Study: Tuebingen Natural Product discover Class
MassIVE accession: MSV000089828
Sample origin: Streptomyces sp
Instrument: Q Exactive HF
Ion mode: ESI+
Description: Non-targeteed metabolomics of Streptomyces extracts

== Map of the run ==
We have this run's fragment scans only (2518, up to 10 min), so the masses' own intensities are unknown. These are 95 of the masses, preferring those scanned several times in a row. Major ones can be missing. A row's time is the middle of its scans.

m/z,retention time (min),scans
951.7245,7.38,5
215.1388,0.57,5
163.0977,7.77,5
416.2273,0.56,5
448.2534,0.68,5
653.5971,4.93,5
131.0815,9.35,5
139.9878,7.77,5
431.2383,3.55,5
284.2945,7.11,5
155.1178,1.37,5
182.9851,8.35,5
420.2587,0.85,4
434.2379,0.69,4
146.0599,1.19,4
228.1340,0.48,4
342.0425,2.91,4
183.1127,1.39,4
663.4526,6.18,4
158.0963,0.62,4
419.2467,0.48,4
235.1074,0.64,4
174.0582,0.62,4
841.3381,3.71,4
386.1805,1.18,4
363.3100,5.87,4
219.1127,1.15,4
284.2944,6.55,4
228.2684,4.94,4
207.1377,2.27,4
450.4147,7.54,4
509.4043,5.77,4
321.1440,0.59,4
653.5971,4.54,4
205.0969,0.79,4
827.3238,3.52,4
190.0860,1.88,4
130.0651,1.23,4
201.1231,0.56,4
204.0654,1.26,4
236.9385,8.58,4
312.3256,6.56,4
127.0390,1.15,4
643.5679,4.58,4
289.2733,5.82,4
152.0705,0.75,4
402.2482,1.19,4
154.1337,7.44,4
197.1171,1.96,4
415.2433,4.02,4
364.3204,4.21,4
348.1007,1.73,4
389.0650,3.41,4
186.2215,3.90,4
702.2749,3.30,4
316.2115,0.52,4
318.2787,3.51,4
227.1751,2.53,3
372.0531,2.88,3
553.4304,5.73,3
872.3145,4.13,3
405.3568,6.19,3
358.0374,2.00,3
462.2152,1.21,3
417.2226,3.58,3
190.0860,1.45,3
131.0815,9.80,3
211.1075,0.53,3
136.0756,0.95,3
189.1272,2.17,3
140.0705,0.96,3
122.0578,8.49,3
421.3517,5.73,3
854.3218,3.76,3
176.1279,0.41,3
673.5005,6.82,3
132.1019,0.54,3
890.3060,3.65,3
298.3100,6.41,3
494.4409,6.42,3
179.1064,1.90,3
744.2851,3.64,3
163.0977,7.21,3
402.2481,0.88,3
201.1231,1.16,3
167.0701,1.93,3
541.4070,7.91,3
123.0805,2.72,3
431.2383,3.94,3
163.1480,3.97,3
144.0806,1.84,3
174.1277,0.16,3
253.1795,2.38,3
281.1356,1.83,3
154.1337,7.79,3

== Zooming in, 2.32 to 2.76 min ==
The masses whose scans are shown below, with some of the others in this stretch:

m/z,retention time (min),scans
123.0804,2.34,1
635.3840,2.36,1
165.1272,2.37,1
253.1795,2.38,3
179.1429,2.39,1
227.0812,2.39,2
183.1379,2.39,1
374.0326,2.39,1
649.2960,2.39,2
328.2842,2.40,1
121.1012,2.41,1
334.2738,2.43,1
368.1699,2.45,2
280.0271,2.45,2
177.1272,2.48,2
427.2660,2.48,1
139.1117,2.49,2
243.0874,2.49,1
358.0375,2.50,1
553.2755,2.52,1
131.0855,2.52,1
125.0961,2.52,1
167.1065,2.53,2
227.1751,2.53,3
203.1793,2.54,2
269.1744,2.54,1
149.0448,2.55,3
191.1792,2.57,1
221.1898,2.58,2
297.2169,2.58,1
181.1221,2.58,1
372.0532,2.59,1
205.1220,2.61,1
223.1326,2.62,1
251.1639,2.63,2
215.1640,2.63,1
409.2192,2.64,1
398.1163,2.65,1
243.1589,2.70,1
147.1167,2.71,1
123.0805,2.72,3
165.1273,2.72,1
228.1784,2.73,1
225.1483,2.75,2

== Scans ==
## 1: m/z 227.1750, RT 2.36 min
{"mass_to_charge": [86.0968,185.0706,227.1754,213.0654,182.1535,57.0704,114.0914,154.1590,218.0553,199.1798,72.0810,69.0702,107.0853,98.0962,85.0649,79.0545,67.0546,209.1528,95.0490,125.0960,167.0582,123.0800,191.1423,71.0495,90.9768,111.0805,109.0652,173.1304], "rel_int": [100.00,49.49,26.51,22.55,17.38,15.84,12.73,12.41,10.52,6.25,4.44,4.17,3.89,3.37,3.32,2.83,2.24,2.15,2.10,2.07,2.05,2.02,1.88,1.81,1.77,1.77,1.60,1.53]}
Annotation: Likely formula C12H22N2O2 ([M+H]+, ion C12H23N2O2+). Likely class: Carboxylic acids and derivatives.
Chance of each structure for C12H22N2O2 [M+H]+:
- Cyclo(L-leucyl-leucyl), CC(C)CC1NC(=O)C(CC(C)C)NC1=O: 28%
- Cyclo-(Leu-Ile), CCC(C)C1N=C(O)C(CC(C)C)N=C1O: 8%
- cyclo(L-isoleucyl-isoleucyl), CCC(C)C1NC(=O)C(C(C)CC)NC1=O: 5%
- something else: 59%
Assigned peaks:
- m/z 227.1754 C12H23N2O2+ precursor
- m/z 199.1798 C11H23N2O+ (CO lost)
- m/z 182.1535 C11H20NO+ (CH3NO lost)
- m/z 154.1590 C10H20N+ (C2H3NO2 lost)
- m/z 114.0914 C6H12NO+
- m/z 86.0968 C5H12N+
- m/z 72.0810 C4H10N+
- m/z 69.0702 C5H9+
- m/z 57.0704 C4H9+

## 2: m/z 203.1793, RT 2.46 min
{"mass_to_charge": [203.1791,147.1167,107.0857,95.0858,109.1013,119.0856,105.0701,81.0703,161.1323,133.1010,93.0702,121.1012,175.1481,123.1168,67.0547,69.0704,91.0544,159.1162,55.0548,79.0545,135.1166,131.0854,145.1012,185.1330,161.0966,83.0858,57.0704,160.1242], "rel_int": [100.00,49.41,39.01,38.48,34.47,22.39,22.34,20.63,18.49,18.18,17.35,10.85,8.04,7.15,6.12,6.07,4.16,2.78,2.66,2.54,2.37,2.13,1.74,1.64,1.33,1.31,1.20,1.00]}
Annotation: Composition C15H23+; not identified further.
Assigned peaks:
- m/z 203.1791 C15H23+ precursor
- m/z 175.1481 C13H19+ (C2H4 lost)
- m/z 161.1323 C12H17+ (C3H6 lost)
- m/z 159.1162 C12H15+ (C3H8 lost)
- m/z 147.1167 C11H15+ (C4H8 lost)
- m/z 135.1166 C10H15+ (C5H8 lost)
- m/z 133.1010 C10H13+ (C5H10 lost)
- m/z 131.0854 C10H11+ (C5H12 lost)
- m/z 123.1168 C9H15+ (C6H8 lost)
- m/z 121.1012 C9H13+ (C6H10 lost)
- m/z 119.0856 C9H11+ (C6H12 lost)
- m/z 109.1013 C8H13+ (C7H10 lost)
- m/z 107.0857 C8H11+ (C7H12 lost)
- m/z 105.0701 C8H9+ (C7H14 lost)
- m/z 95.0858 C7H11+
- m/z 93.0702 C7H9+
- m/z 91.0544 C7H7+
- m/z 81.0703 C6H9+
- m/z 79.0545 C6H7+
- m/z 69.0704 C5H9+
- m/z 67.0547 C5H7+
- m/z 55.0548 C4H7+

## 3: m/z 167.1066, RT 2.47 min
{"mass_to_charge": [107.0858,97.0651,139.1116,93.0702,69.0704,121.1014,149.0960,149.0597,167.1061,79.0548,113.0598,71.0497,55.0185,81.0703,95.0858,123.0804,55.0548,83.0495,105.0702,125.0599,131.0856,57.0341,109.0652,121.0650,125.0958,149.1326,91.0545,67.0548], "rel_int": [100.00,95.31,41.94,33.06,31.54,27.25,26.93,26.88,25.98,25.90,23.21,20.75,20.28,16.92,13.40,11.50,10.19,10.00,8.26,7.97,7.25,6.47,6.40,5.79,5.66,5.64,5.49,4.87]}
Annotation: Composition C10H15O2+; not identified further.
Assigned peaks:
- m/z 167.1061 C10H15O2+ precursor
- m/z 149.0960 C10H13O+ (H2O lost)
- m/z 139.1116 C9H15O+ (CO lost)
- m/z 131.0856 C10H11+ (2 H2O lost)
- m/z 125.0958 C8H13O+ (C2H2O lost)
- m/z 125.0599 C7H9O2+ (C3H6 lost)
- m/z 123.0804 C8H11O+ (C2H4O lost)
- m/z 121.1014 C9H13+ (CH2O2 lost)
- m/z 121.0650 C8H9O+ (C2H6O lost)
- m/z 113.0598 C6H9O2+ (C4H6 lost)
- m/z 109.0652 C7H9O+ (C3H6O lost)
- m/z 107.0858 C8H11+ (C2H4O2 lost)
- m/z 105.0702 C8H9+ (C2H6O2 lost)
- m/z 97.0651 C6H9O+ (C4H6O lost)
- m/z 95.0858 C7H11+ (C3H4O2 lost)
- m/z 93.0702 C7H9+ (C3H6O2 lost)
- m/z 91.0545 C7H7+ (C3H8O2 lost)
- m/z 83.0495 C5H7O+ (C5H8O lost)
- m/z 81.0703 C6H9+ (C4H6O2 lost)
- m/z 79.0548 C6H7+ (C4H8O2 lost)
- m/z 71.0497 C4H7O+ (C6H8O lost)
- m/z 69.0704 C5H9+ (C5H6O2 lost)
- m/z 67.0548 C5H7+
- m/z 57.0341 C3H5O+
- m/z 55.0548 C4H7+
- m/z 55.0185 C3H3O+

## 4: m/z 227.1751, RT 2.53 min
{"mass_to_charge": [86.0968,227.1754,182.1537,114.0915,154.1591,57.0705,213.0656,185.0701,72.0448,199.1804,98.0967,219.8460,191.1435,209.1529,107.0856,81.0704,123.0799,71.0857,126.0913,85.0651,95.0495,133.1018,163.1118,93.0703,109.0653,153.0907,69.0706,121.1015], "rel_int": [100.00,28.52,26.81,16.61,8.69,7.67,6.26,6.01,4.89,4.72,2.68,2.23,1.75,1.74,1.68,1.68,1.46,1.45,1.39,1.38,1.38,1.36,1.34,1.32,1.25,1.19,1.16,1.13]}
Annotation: Composition C12H23N2O2+; not identified further. Likely class: Carboxylic acids and derivatives.
Assigned peaks:
- m/z 227.1754 C12H23N2O2+ precursor
- m/z 199.1804 C11H23N2O+ (CO lost)
- m/z 182.1537 C11H20NO+ (CH3NO lost)
- m/z 154.1591 C10H20N+ (C2H3NO2 lost)
- m/z 114.0915 C6H12NO+
- m/z 86.0968 C5H12N+
- m/z 72.0448 C3H6NO+
- m/z 57.0705 C4H9+

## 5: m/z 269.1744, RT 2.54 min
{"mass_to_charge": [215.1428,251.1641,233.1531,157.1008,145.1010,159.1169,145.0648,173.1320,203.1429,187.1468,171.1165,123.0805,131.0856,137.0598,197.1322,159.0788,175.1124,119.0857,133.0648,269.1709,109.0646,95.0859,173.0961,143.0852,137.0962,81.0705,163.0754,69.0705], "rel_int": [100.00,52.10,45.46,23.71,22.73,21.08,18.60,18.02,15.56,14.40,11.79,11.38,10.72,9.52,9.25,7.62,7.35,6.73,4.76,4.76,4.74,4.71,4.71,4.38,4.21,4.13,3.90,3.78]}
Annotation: Likely formula C15H24O4 ([M+H]+, ion C15H25O4+).
Assigned peaks:
- m/z 251.1641 C15H23O3+ (H2O lost)
- m/z 233.1531 C15H21O2+ (2 H2O lost)
- m/z 215.1428 C15H19O+ (3 H2O lost)
- m/z 203.1429 C14H19O+
- m/z 197.1322 C15H17+
- m/z 175.1124 C12H15O+
- m/z 173.1320 C13H17+
- m/z 173.0961 C12H13O+
- m/z 171.1165 C13H15+
- m/z 159.1169 C12H15+
- m/z 157.1008 C12H13+
- m/z 145.1010 C11H13+
- m/z 145.0648 C10H9O+
- m/z 143.0852 C11H11+
- m/z 137.0962 C9H13O+
- m/z 137.0598 C8H9O2+
- m/z 133.0648 C9H9O+
- m/z 131.0856 C10H11+
- m/z 123.0805 C8H11O+
- m/z 119.0857 C9H11+
- m/z 109.0646 C7H9O+
- m/z 95.0859 C7H11+
- m/z 81.0705 C6H9+

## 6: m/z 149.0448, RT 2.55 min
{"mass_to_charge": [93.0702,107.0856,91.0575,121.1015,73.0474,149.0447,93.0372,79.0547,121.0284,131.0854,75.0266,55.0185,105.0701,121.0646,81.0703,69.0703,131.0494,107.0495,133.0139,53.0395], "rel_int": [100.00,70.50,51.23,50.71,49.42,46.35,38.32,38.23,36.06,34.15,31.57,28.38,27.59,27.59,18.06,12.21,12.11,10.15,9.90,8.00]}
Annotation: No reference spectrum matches. Formula: undetermined. By mass alone: 79.0547 C6H7+.

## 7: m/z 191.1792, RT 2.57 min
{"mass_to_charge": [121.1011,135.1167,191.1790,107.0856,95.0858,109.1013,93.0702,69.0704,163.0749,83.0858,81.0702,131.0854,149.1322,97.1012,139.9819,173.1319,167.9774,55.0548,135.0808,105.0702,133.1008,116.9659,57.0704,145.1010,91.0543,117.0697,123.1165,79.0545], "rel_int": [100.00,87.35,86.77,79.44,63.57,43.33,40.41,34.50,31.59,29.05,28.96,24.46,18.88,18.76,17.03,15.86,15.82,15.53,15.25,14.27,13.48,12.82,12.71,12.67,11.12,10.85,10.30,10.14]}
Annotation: Composition C14H23+; not identified further.
Assigned peaks:
- m/z 191.1790 C14H23+ precursor
- m/z 149.1322 C11H17+ (C3H6 lost)
- m/z 135.1167 C10H15+ (C4H8 lost)
- m/z 133.1008 C10H13+ (C4H10 lost)
- m/z 123.1165 C9H15+ (C5H8 lost)
- m/z 121.1011 C9H13+ (C5H10 lost)
- m/z 109.1013 C8H13+ (C6H10 lost)
- m/z 107.0856 C8H11+ (C6H12 lost)
- m/z 105.0702 C8H9+ (C6H14 lost)
- m/z 97.1012 C7H13+ (C7H10 lost)
- m/z 95.0858 C7H11+ (C7H12 lost)
- m/z 93.0702 C7H9+ (C7H14 lost)
- m/z 91.0543 C7H7+
- m/z 83.0858 C6H11+
- m/z 81.0702 C6H9+
- m/z 79.0545 C6H7+
- m/z 69.0704 C5H9+
- m/z 57.0704 C4H9+
- m/z 55.0548 C4H7+

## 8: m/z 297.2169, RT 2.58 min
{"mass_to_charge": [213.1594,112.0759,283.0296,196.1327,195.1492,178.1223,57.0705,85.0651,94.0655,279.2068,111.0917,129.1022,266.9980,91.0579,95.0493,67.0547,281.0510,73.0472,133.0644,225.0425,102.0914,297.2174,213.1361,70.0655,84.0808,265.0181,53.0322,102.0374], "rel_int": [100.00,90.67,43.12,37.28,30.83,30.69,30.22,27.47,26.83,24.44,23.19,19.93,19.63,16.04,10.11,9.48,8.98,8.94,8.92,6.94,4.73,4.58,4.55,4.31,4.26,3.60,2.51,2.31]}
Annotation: Ion formula probably C16H29N2O3+.
Assigned peaks:
- m/z 297.2174 C16H29N2O3+ precursor
- m/z 279.2068 C16H27N2O2+ (H2O lost)
- m/z 213.1594 C11H21N2O2+ (C5H8O lost)
- m/z 196.1327 C11H18NO2+
- m/z 195.1492 C11H19N2O+
- m/z 178.1223 C11H16NO+
- m/z 133.0644 C9H9O+
- m/z 129.1022 C6H13N2O+
- m/z 112.0759 C6H10NO+
- m/z 111.0917 C6H11N2+
- m/z 102.0914 C5H12NO+
- m/z 95.0493 C6H7O+
- m/z 94.0655 C6H8N+
- m/z 85.0651 C5H9O+
- m/z 84.0808 C5H10N+
- m/z 70.0655 C4H8N+
- m/z 67.0547 C5H7+
- m/z 57.0705 C4H9+

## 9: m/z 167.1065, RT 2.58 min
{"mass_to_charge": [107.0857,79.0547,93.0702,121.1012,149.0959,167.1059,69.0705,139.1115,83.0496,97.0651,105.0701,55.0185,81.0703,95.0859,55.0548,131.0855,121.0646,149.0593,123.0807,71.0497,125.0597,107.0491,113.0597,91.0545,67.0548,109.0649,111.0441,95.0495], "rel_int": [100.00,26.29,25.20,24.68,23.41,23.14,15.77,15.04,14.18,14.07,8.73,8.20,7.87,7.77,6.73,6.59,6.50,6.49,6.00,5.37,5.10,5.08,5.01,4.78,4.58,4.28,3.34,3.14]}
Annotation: Composition C10H15O2+; not identified further.
Assigned peaks:
- m/z 167.1059 C10H15O2+ precursor
- m/z 149.0959 C10H13O+ (H2O lost)
- m/z 139.1115 C9H15O+ (CO lost)
- m/z 131.0855 C10H11+ (2 H2O lost)
- m/z 125.0597 C7H9O2+ (C3H6 lost)
- m/z 123.0807 C8H11O+ (C2H4O lost)
- m/z 121.1012 C9H13+ (CH2O2 lost)
- m/z 121.0646 C8H9O+ (C2H6O lost)
- m/z 113.0597 C6H9O2+ (C4H6 lost)
- m/z 109.0649 C7H9O+ (C3H6O lost)
- m/z 107.0857 C8H11+ (C2H4O2 lost)
- m/z 107.0491 C7H7O+ (C3H8O lost)
- m/z 105.0701 C8H9+ (C2H6O2 lost)
- m/z 97.0651 C6H9O+ (C4H6O lost)
- m/z 95.0859 C7H11+ (C3H4O2 lost)
- m/z 93.0702 C7H9+ (C3H6O2 lost)
- m/z 91.0545 C7H7+ (C3H8O2 lost)
- m/z 83.0496 C5H7O+ (C5H8O lost)
- m/z 81.0703 C6H9+ (C4H6O2 lost)
- m/z 79.0547 C6H7+ (C4H8O2 lost)
- m/z 71.0497 C4H7O+ (C6H8O lost)
- m/z 69.0705 C5H9+ (C5H6O2 lost)
- m/z 67.0548 C5H7+
- m/z 55.0548 C4H7+
- m/z 55.0185 C3H3O+

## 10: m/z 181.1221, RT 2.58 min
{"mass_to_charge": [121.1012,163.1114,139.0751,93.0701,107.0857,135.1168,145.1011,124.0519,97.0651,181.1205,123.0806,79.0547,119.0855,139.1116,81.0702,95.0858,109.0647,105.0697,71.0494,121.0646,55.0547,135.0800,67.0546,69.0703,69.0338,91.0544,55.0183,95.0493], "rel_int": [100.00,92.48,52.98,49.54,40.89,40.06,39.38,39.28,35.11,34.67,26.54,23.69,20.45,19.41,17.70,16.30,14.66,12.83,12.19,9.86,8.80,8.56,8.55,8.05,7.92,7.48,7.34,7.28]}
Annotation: Composition C11H17O2+; not identified further.
Assigned peaks:
- m/z 181.1205 C11H17O2+ precursor
- m/z 163.1114 C11H15O+ (H2O lost)
- m/z 145.1011 C11H13+ (2 H2O lost)
- m/z 139.1116 C9H15O+ (C2H2O lost)
- m/z 139.0751 C8H11O2+ (C3H6 lost)
- m/z 135.1168 C10H15+ (CH2O2 lost)
- m/z 135.0800 C9H11O+ (C2H6O lost)
- m/z 124.0519 C7H8O2+•
- m/z 123.0806 C8H11O+ (C3H6O lost)
- m/z 121.1012 C9H13+ (C2H4O2 lost)
- m/z 121.0646 C8H9O+ (C3H8O lost)
- m/z 119.0855 C9H11+ (C2H6O2 lost)
- m/z 109.0647 C7H9O+ (C4H8O lost)
- m/z 107.0857 C8H11+ (C3H6O2 lost)
- m/z 105.0697 C8H9+ (C3H8O2 lost)
- m/z 97.0651 C6H9O+ (C5H8O lost)
- m/z 95.0858 C7H11+ (C4H6O2 lost)
- m/z 95.0493 C6H7O+ (C5H10O lost)
- m/z 93.0701 C7H9+ (C4H8O2 lost)
- m/z 91.0544 C7H7+ (C4H10O2 lost)
- m/z 81.0702 C6H9+
- m/z 79.0547 C6H7+
- m/z 71.0494 C4H7O+
- m/z 69.0703 C5H9+
- m/z 69.0338 C4H5O+
- m/z 67.0546 C5H7+
- m/z 55.0547 C4H7+
- m/z 55.0183 C3H3O+

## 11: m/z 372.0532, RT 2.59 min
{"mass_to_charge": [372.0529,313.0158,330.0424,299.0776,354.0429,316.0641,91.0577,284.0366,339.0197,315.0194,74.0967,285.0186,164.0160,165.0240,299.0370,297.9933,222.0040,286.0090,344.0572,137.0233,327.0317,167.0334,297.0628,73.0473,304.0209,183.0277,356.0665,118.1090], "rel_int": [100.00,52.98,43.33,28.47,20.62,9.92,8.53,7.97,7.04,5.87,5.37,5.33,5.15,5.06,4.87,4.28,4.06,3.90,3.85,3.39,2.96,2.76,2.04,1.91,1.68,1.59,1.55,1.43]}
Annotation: Likely formula C18H13NO6S ([M+H]+, ion C18H14NO6S+).

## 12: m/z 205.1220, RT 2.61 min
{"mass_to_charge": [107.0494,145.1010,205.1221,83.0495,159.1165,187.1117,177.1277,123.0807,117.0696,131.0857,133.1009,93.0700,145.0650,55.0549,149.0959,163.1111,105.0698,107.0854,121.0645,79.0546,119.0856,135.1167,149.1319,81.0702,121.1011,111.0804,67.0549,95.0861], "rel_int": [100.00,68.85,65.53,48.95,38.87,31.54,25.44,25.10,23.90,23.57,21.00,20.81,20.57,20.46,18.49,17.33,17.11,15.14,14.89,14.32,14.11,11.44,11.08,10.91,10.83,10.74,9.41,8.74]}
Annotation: Composition C13H17O2+; not identified further.
Assigned peaks:
- m/z 205.1221 C13H17O2+ precursor
- m/z 187.1117 C13H15O+ (H2O lost)
- m/z 177.1277 C12H17O+ (CO lost)
- m/z 163.1111 C11H15O+ (C2H2O lost)
- m/z 159.1165 C12H15+ (CH2O2 lost)
- m/z 149.1319 C11H17+ (C2O2 lost)
- m/z 149.0959 C10H13O+ (C3H4O lost)
- m/z 145.1010 C11H13+ (C2H4O2 lost)
- m/z 145.0650 C10H9O+ (C3H8O lost)
- m/z 135.1167 C10H15+ (C3H2O2 lost)
- m/z 133.1009 C10H13+ (C3H4O2 lost)
- m/z 131.0857 C10H11+ (C3H6O2 lost)
- m/z 123.0807 C8H11O+ (C5H6O lost)
- m/z 121.1011 C9H13+ (C4H4O2 lost)
- m/z 121.0645 C8H9O+ (C5H8O lost)
- m/z 119.0856 C9H11+ (C4H6O2 lost)
- m/z 117.0696 C9H9+ (C4H8O2 lost)
- m/z 111.0804 C7H11O+ (C6H6O lost)
- m/z 107.0854 C8H11+ (C5H6O2 lost)
- m/z 107.0494 C7H7O+ (C6H10O lost)
- m/z 105.0698 C8H9+
- m/z 95.0861 C7H11+
- m/z 93.0700 C7H9+
- m/z 83.0495 C5H7O+
- m/z 81.0702 C6H9+
- m/z 79.0546 C6H7+
- m/z 67.0549 C5H7+
- m/z 55.0549 C4H7+

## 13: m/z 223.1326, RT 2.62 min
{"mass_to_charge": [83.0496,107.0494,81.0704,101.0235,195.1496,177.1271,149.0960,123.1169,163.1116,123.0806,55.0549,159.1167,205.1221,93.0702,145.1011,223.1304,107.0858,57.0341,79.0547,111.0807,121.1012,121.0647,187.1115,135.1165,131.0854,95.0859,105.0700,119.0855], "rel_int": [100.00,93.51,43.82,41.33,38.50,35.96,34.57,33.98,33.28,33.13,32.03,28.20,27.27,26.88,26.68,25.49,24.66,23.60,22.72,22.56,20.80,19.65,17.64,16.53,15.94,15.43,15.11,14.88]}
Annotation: Composition C13H19O3+; not identified further.
Assigned peaks:
- m/z 205.1221 C13H17O2+ (H2O lost)
- m/z 187.1115 C13H15O+ (2 H2O lost)
- m/z 177.1271 C12H17O+ (CH2O2 lost)
- m/z 163.1116 C11H15O+ (C2H4O2 lost)
- m/z 159.1167 C12H15+ (CH2O2 + H2O lost)
- m/z 149.0960 C10H13O+ (C3H6O2 lost)
- m/z 145.1011 C11H13+ (C2H6O3 lost)
- m/z 135.1165 C10H15+ (C3H4O3 lost)
- m/z 131.0854 C10H11+ (C3H8O3 lost)
- m/z 123.1169 C9H15+
- m/z 123.0806 C8H11O+
- m/z 121.1012 C9H13+
- m/z 121.0647 C8H9O+
- m/z 119.0855 C9H11+
- m/z 111.0807 C7H11O+
- m/z 107.0858 C8H11+
- m/z 107.0494 C7H7O+
- m/z 105.0700 C8H9+
- m/z 101.0235 C4H5O3+
- m/z 95.0859 C7H11+
- m/z 93.0702 C7H9+
- m/z 83.0496 C5H7O+
- m/z 81.0704 C6H9+
- m/z 79.0547 C6H7+
- m/z 57.0341 C3H5O+
- m/z 55.0549 C4H7+

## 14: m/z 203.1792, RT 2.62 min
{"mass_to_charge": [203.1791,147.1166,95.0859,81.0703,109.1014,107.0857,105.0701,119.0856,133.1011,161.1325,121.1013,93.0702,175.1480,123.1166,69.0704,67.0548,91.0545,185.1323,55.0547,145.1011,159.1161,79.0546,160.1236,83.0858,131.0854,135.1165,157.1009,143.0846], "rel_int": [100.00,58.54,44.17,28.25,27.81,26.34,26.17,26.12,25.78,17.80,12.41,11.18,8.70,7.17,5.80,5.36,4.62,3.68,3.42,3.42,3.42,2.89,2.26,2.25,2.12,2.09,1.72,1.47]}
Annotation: Composition C15H23+; not identified further.
Assigned peaks:
- m/z 203.1791 C15H23+ precursor
- m/z 175.1480 C13H19+ (C2H4 lost)
- m/z 161.1325 C12H17+ (C3H6 lost)
- m/z 159.1161 C12H15+ (C3H8 lost)
- m/z 147.1166 C11H15+ (C4H8 lost)
- m/z 145.1011 C11H13+ (C4H10 lost)
- m/z 133.1011 C10H13+ (C5H10 lost)
- m/z 123.1166 C9H15+ (C6H8 lost)
- m/z 121.1013 C9H13+ (C6H10 lost)
- m/z 119.0856 C9H11+ (C6H12 lost)
- m/z 109.1014 C8H13+ (C7H10 lost)
- m/z 107.0857 C8H11+ (C7H12 lost)
- m/z 105.0701 C8H9+ (C7H14 lost)
- m/z 95.0859 C7H11+
- m/z 93.0702 C7H9+
- m/z 91.0545 C7H7+
- m/z 81.0703 C6H9+
- m/z 79.0546 C6H7+
- m/z 69.0704 C5H9+
- m/z 67.0548 C5H7+
- m/z 55.0547 C4H7+

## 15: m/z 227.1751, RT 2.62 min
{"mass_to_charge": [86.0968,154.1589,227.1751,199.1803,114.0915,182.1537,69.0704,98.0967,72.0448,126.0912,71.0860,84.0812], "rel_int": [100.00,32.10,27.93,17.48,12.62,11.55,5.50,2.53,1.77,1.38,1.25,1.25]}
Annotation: Composition C12H23N2O2+; not identified further.
Assigned peaks:
- m/z 227.1751 C12H23N2O2+ precursor
- m/z 199.1803 C11H23N2O+ (CO lost)
- m/z 182.1537 C11H20NO+ (CH3NO lost)
- m/z 154.1589 C10H20N+ (C2H3NO2 lost)
- m/z 114.0915 C6H12NO+
- m/z 86.0968 C5H12N+
- m/z 69.0704 C5H9+

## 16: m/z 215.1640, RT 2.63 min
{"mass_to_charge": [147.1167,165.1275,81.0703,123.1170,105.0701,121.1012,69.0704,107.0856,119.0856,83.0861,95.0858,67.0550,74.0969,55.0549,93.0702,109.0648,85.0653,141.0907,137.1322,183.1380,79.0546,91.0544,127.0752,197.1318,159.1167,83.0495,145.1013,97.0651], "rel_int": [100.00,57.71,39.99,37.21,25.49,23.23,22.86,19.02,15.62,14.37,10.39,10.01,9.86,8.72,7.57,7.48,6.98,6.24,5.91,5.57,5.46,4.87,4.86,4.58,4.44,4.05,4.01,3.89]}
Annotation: Composition C12H23O3+; not identified further.
Assigned peaks:
- m/z 183.1380 C11H19O2+ (CH4O lost)
- m/z 165.1275 C11H17O+
- m/z 147.1167 C11H15+
- m/z 145.1013 C11H13+
- m/z 141.0907 C8H13O2+ (C4H10O lost)
- m/z 137.1322 C10H17+ (C2H6O3 lost)
- m/z 127.0752 C7H11O2+ (C5H12O lost)
- m/z 123.1170 C9H15+ (C3H8O3 lost)
- m/z 121.1012 C9H13+
- m/z 119.0856 C9H11+
- m/z 109.0648 C7H9O+
- m/z 107.0856 C8H11+
- m/z 105.0701 C8H9+
- m/z 95.0858 C7H11+
- m/z 93.0702 C7H9+
- m/z 91.0544 C7H7+
- m/z 85.0653 C5H9O+
- m/z 83.0861 C6H11+
- m/z 83.0495 C5H7O+
- m/z 81.0703 C6H9+
- m/z 79.0546 C6H7+
- m/z 69.0704 C5H9+
- m/z 67.0550 C5H7+
- m/z 55.0549 C4H7+

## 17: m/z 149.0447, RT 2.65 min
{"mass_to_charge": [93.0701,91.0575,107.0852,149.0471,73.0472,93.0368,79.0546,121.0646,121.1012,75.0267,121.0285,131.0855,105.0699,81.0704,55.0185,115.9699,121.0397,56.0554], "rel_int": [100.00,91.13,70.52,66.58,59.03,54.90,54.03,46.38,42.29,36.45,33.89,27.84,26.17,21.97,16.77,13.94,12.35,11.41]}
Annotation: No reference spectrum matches. Formula: undetermined. By mass alone: 79.0546 C6H7+.

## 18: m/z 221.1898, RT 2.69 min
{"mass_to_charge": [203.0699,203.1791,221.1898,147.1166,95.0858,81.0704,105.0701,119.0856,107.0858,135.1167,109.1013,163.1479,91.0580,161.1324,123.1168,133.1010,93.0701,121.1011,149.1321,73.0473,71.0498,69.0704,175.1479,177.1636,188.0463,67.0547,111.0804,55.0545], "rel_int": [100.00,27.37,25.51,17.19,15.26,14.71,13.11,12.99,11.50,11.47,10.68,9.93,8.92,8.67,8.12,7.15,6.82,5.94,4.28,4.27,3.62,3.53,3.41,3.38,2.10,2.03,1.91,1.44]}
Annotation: Likely formula C15H24O ([M+H]+, ion C15H25O+).
Chance of each structure for C15H24O [M+H]+:
- b-Caryophyllene oxide, C=C1CCC2OC2(C)CCC2C1CC2(C)C: 17%
- C=C1CCC(C(C)C)=CC2C1CCC2(C)O: 5%
- something else: 78%
Assigned peaks:
- m/z 221.1898 C15H25O+ precursor
- m/z 203.1791 C15H23+ (H2O lost)
- m/z 163.1479 C12H19+ (C3H6O lost)
- m/z 161.1324 C12H17+ (C3H8O lost)
- m/z 149.1321 C11H17+ (C4H8O lost)
- m/z 147.1166 C11H15+ (C4H10O lost)
- m/z 135.1167 C10H15+ (C5H10O lost)
- m/z 133.1010 C10H13+ (C5H12O lost)
- m/z 123.1168 C9H15+ (C6H10O lost)
- m/z 121.1011 C9H13+
- m/z 119.0856 C9H11+
- m/z 109.1013 C8H13+
- m/z 107.0858 C8H11+
- m/z 105.0701 C8H9+
- m/z 95.0858 C7H11+
- m/z 93.0701 C7H9+
- m/z 81.0704 C6H9+

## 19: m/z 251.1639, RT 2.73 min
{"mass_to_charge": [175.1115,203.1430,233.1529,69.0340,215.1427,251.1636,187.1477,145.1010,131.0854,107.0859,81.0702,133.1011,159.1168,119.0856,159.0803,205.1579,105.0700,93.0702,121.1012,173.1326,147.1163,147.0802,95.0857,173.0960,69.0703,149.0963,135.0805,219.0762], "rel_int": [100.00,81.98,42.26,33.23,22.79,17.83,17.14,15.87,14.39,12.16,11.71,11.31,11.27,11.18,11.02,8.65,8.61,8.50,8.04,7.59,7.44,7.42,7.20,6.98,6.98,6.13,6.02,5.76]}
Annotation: Likely formula C15H22O3 ([M+H]+, ion C15H23O3+).
Assigned peaks:
- m/z 251.1636 C15H23O3+ precursor
- m/z 233.1529 C15H21O2+ (H2O lost)
- m/z 215.1427 C15H19O+ (2 H2O lost)
- m/z 203.1430 C14H19O+ (CH4O2 lost)
- m/z 187.1477 C14H19+ (CH2O2 + H2O lost)
- m/z 175.1115 C12H15O+ (C3H8O2 lost)
- m/z 173.1326 C13H17+ (C2H6O3 lost)
- m/z 173.0960 C12H13O+
- m/z 159.1168 C12H15+ (C3H8O3 lost)
- m/z 149.0963 C10H13O+
- m/z 147.1163 C11H15+
- m/z 147.0802 C10H11O+
- m/z 145.1010 C11H13+
- m/z 135.0805 C9H11O+
- m/z 133.1011 C10H13+
- m/z 131.0854 C10H11+
- m/z 121.1012 C9H13+
- m/z 119.0856 C9H11+
- m/z 107.0859 C8H11+
- m/z 105.0700 C8H9+
- m/z 95.0857 C7H11+
- m/z 93.0702 C7H9+
- m/z 81.0702 C6H9+
- m/z 69.0703 C5H9+
- m/z 69.0340 C4H5O+

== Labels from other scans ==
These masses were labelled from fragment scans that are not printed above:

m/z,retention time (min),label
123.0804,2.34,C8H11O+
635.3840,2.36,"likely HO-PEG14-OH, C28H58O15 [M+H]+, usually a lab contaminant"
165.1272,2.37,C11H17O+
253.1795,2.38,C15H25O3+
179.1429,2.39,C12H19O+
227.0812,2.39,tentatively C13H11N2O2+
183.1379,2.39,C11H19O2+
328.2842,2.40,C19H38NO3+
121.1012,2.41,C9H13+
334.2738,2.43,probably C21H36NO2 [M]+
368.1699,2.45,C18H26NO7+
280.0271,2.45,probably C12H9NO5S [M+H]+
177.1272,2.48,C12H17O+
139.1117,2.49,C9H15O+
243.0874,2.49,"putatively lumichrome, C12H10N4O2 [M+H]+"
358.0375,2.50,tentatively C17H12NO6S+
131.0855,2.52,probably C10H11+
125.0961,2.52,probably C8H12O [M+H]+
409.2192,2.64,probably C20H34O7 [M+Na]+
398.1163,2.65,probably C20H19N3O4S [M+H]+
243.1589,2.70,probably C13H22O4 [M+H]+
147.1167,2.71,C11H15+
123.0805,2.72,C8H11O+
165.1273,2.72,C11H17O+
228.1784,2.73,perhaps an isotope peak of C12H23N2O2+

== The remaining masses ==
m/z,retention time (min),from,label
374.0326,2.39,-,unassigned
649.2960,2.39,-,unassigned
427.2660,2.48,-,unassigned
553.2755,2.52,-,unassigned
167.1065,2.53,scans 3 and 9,C10H15O2+
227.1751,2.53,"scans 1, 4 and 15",probably C12H22N2O2 [M+H]+
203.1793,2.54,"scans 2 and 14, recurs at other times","C15H23+ (perhaps background, or a peak's tail)"
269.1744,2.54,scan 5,probably C15H24O4 [M+H]+
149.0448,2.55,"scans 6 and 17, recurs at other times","unassigned (perhaps background, or a peak's tail)"
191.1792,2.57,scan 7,C14H23+
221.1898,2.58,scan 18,probably C15H24O [M+H]+
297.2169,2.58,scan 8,tentatively C16H29N2O3+
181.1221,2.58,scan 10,C11H17O2+
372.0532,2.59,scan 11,probably C18H13NO6S [M+H]+
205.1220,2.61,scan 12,C13H17O2+
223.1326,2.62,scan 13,C13H19O3+
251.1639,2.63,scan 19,probably C15H22O3 [M+H]+
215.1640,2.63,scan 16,C12H23O3+
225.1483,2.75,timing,probably [M+H-H2O]+ of the molecule that gives 243.1589 (C13H22O4)

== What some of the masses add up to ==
- At 2.70 min, 2 masses probably come from one molecule, C13H22O4: 243.1589 [M+H]+ and 225.1483 [M+H-H2O]+.